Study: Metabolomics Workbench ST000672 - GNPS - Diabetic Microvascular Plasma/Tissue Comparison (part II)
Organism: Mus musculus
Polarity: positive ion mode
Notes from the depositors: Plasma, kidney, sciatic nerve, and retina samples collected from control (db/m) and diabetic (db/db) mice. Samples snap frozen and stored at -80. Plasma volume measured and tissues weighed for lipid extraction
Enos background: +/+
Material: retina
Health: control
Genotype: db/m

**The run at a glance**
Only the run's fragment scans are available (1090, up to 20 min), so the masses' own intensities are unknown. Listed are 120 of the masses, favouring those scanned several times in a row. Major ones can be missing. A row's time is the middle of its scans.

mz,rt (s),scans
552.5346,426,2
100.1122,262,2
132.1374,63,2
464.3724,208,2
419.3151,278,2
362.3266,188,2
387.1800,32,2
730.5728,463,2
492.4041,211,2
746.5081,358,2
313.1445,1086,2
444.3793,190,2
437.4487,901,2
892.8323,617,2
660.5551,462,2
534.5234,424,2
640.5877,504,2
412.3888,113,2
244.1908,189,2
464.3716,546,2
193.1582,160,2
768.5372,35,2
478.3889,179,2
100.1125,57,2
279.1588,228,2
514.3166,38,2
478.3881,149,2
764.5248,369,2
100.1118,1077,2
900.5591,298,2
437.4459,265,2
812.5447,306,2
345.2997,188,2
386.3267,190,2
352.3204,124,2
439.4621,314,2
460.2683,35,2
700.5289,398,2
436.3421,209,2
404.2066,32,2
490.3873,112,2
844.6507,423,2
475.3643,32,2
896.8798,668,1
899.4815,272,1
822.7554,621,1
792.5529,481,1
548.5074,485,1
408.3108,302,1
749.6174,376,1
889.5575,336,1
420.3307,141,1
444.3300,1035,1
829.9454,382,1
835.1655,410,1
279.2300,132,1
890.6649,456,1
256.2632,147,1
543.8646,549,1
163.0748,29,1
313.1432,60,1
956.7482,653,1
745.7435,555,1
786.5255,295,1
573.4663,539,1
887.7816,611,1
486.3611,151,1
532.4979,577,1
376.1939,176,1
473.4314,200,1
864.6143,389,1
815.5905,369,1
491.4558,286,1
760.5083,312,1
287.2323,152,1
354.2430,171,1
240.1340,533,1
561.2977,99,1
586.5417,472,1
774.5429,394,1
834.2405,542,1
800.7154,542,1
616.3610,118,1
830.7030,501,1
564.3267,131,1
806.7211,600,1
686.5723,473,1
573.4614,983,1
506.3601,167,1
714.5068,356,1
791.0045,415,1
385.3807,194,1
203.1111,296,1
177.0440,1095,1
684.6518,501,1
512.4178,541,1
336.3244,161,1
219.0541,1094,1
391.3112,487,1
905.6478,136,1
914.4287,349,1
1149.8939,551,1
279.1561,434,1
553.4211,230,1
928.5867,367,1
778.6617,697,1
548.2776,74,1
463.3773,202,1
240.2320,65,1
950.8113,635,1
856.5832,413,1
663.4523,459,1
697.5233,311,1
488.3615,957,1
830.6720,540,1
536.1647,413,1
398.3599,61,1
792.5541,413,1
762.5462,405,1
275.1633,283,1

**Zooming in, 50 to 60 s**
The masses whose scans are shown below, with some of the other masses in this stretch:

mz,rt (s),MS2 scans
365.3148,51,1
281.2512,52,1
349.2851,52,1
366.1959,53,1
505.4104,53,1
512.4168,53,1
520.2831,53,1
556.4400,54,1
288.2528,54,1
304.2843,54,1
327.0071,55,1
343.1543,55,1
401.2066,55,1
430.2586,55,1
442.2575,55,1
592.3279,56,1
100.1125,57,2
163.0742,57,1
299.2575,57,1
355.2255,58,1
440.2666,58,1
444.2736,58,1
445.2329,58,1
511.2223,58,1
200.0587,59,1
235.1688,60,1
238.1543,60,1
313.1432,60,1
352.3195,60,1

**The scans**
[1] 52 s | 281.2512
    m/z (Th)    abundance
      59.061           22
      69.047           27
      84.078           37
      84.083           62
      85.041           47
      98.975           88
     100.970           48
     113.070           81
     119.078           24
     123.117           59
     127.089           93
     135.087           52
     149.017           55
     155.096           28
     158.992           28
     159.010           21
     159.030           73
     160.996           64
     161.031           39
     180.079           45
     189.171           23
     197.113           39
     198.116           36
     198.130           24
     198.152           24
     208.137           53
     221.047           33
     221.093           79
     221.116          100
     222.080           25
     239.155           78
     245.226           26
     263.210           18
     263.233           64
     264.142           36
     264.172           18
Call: Low-mass fragments fit 59.061 C2H7N2+.

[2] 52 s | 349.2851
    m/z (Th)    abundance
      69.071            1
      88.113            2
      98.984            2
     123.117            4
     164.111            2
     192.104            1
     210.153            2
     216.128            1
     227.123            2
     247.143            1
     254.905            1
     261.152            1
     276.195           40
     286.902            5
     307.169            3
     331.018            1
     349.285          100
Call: Ion C21H37N2O2+, likely [M+H]+ of C21H36N2O2; structure open. This scan alone may not settle the call. (p = 0.90).
Fragment ions: 123.117 C9H15+; 276.195 C17H26NO2+ (loss of C4H11N); 349.285 precursor

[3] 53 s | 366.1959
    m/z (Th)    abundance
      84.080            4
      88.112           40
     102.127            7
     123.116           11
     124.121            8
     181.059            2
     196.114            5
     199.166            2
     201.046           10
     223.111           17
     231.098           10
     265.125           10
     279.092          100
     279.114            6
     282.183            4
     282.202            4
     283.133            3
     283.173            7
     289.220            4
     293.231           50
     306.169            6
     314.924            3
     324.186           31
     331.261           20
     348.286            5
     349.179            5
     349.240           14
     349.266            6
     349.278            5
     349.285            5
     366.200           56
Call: Precursor loses C2H2O to 324.186. Low-mass fragments fit 88.112 C5H14N+.

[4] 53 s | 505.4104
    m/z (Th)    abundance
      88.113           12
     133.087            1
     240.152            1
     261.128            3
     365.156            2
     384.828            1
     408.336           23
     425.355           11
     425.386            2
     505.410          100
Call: Low-mass fragments fit 88.113 C5H14N+. Tentative formulas, best first: C29H53N4O3+, score 0.31.

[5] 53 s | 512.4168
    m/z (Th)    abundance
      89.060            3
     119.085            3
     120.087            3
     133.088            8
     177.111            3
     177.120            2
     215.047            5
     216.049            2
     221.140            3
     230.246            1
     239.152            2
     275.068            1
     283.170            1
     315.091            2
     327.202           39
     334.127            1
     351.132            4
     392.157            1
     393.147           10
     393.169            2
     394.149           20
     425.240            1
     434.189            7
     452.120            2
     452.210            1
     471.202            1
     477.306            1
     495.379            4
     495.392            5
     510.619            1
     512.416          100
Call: Ion C26H58NO8+, likely [M+NH4]+ of C26H54O8; structure open.

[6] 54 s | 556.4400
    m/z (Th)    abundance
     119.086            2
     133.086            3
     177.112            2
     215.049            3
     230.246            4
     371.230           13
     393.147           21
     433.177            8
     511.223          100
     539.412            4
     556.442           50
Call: Best ion formula, uncertain: C28H62NO9+.

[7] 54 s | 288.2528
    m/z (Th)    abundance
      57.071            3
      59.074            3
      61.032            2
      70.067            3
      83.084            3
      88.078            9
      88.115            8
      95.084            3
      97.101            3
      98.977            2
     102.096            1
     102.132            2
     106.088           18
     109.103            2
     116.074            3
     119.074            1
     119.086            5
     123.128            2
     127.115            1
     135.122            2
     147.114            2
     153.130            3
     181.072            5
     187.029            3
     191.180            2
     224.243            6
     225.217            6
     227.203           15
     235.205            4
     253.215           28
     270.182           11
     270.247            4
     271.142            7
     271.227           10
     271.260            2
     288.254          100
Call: Composition C16H34NO3+; not identified further. This scan alone may not settle the call.

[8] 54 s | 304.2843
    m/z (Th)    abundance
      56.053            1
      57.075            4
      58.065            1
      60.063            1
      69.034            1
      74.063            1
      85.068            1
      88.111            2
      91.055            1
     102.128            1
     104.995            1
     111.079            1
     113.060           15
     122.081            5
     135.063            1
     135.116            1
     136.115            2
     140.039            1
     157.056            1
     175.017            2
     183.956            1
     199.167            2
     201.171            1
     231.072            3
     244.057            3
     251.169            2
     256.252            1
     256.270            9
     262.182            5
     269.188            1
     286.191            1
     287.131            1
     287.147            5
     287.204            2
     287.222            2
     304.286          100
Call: Best ion formula, uncertain: C17H38NO3+.

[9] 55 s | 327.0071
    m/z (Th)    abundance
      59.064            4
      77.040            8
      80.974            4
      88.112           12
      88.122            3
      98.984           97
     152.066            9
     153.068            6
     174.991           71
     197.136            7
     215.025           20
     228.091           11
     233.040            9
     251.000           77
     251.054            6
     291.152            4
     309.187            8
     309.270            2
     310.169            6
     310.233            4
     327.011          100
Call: Ion C9H19Cl3O4P+, likely [M+H]+ of C9H18Cl3O4P; structure open.

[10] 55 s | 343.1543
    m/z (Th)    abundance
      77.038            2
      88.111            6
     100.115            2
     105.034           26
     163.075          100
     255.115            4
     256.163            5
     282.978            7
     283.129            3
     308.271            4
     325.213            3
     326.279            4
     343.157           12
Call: Likely Di(propylene glycol) dibenzoate, CC(COCC(C)OC(=O)c1ccccc1)OC(=O)c1ccccc1 or a close isomer (C20H22O5, [M+H]+). This scan alone may not settle the call. (p = 0.71).
Ranked candidates for C20H22O5 [M+H]+: Di(propylene glycol) dibenzoate, CC(COCC(C)OC(=O)c1ccccc1)OC(=O)c1ccccc1, p=0.47; 3-(3-benzoyloxypropoxy)propyl benzoate, O=C(OCCCOCCCOC(=O)c1ccccc1)c1ccccc1, p=0.07; 2-(2-benzoyloxypropoxy)propyl benzoate, CC(COC(=O)c1ccccc1)OCC(C)OC(=O)c1ccccc1, p=0.07; none of these, p=0.39
Fragment ions: 105.034 C7H5O+; 163.075 C10H11O2+ (loss of C10H12O3); 343.157 precursor

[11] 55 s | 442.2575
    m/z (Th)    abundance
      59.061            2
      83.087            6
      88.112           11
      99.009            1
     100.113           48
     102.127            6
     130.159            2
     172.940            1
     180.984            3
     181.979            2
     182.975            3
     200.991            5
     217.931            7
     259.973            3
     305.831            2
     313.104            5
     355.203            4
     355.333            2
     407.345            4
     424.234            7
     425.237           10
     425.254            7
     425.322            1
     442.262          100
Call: Low-mass fragments fit 100.113 C6H14N+, 88.112 C5H14N+. Tentative formulas, best first: C19H41NO8P+, score 0.17.

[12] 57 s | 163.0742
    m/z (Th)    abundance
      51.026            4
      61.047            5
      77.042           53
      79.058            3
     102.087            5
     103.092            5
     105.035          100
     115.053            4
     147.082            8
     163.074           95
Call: Best ion formula, uncertain: C10H11O2+. Possibly formed in the source. Much of the strong signal is not assigned to this ion.

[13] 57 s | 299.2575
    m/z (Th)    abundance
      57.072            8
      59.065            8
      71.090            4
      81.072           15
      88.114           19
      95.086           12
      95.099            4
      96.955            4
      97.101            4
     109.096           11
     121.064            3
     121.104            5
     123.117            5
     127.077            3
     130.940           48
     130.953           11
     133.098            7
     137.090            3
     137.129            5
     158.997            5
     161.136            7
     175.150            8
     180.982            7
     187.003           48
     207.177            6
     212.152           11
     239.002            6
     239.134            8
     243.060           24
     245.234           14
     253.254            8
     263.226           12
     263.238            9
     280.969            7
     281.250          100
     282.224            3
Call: Composition C18H35O3+; not identified further. This scan alone may not settle the call.

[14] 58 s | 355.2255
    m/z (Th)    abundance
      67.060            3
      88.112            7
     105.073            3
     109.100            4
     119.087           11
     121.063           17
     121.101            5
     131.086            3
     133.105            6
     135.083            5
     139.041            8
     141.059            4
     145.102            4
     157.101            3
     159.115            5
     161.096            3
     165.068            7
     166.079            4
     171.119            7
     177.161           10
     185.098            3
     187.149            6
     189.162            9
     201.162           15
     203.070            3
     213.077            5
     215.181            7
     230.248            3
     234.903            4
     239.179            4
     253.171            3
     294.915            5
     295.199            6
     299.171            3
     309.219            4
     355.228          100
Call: Best ion formula, uncertain: C23H31O3+. This scan alone may not settle the call.

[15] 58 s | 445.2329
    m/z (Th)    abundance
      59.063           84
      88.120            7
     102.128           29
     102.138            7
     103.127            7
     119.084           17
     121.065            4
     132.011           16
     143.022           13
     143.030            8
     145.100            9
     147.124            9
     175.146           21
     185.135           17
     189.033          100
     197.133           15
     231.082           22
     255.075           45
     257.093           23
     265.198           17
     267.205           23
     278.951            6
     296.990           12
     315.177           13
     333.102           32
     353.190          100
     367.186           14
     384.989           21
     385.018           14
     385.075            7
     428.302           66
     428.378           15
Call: Precursor loses C6H6 to 367.186. Low-mass fragments fit 147.124 C5H15N4O+, 102.128 C6H16N+.

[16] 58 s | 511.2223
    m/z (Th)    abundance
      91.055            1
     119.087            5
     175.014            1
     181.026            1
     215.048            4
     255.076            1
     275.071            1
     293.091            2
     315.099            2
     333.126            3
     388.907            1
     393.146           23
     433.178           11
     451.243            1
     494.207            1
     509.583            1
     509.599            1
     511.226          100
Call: Precursor loses C6H6 to 433.178. Low-mass fragments fit 91.055 C7H7+.

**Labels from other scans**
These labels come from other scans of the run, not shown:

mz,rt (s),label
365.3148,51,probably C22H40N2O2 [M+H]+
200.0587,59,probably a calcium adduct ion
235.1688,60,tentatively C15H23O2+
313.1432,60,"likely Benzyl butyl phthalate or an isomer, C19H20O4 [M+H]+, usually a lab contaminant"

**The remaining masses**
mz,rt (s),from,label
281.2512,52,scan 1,unlabelled
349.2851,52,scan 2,probably C21H36N2O2 [M+H]+
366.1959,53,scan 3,unlabelled
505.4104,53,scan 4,unlabelled
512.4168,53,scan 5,probably C26H54O8 [M+NH4]+
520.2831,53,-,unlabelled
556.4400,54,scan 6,tentatively C28H62NO9+
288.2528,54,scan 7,probably C16H34NO3+
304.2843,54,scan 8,tentatively C17H38NO3+
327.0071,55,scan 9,probably C9H18Cl3O4P [M+H]+
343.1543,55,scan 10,"likely Di(propylene glycol) dibenzoate or an isomer, C20H22O5 [M+H]+, usually a lab contaminant"
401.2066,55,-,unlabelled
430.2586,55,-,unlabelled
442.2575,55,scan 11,unlabelled
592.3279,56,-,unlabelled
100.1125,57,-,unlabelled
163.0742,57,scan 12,tentatively C10H11O2+ (the spectrum may be mixed)
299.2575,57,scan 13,probably C18H35O3+
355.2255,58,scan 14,tentatively C23H31O3+
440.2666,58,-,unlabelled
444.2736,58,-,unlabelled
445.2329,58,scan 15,unlabelled
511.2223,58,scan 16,unlabelled
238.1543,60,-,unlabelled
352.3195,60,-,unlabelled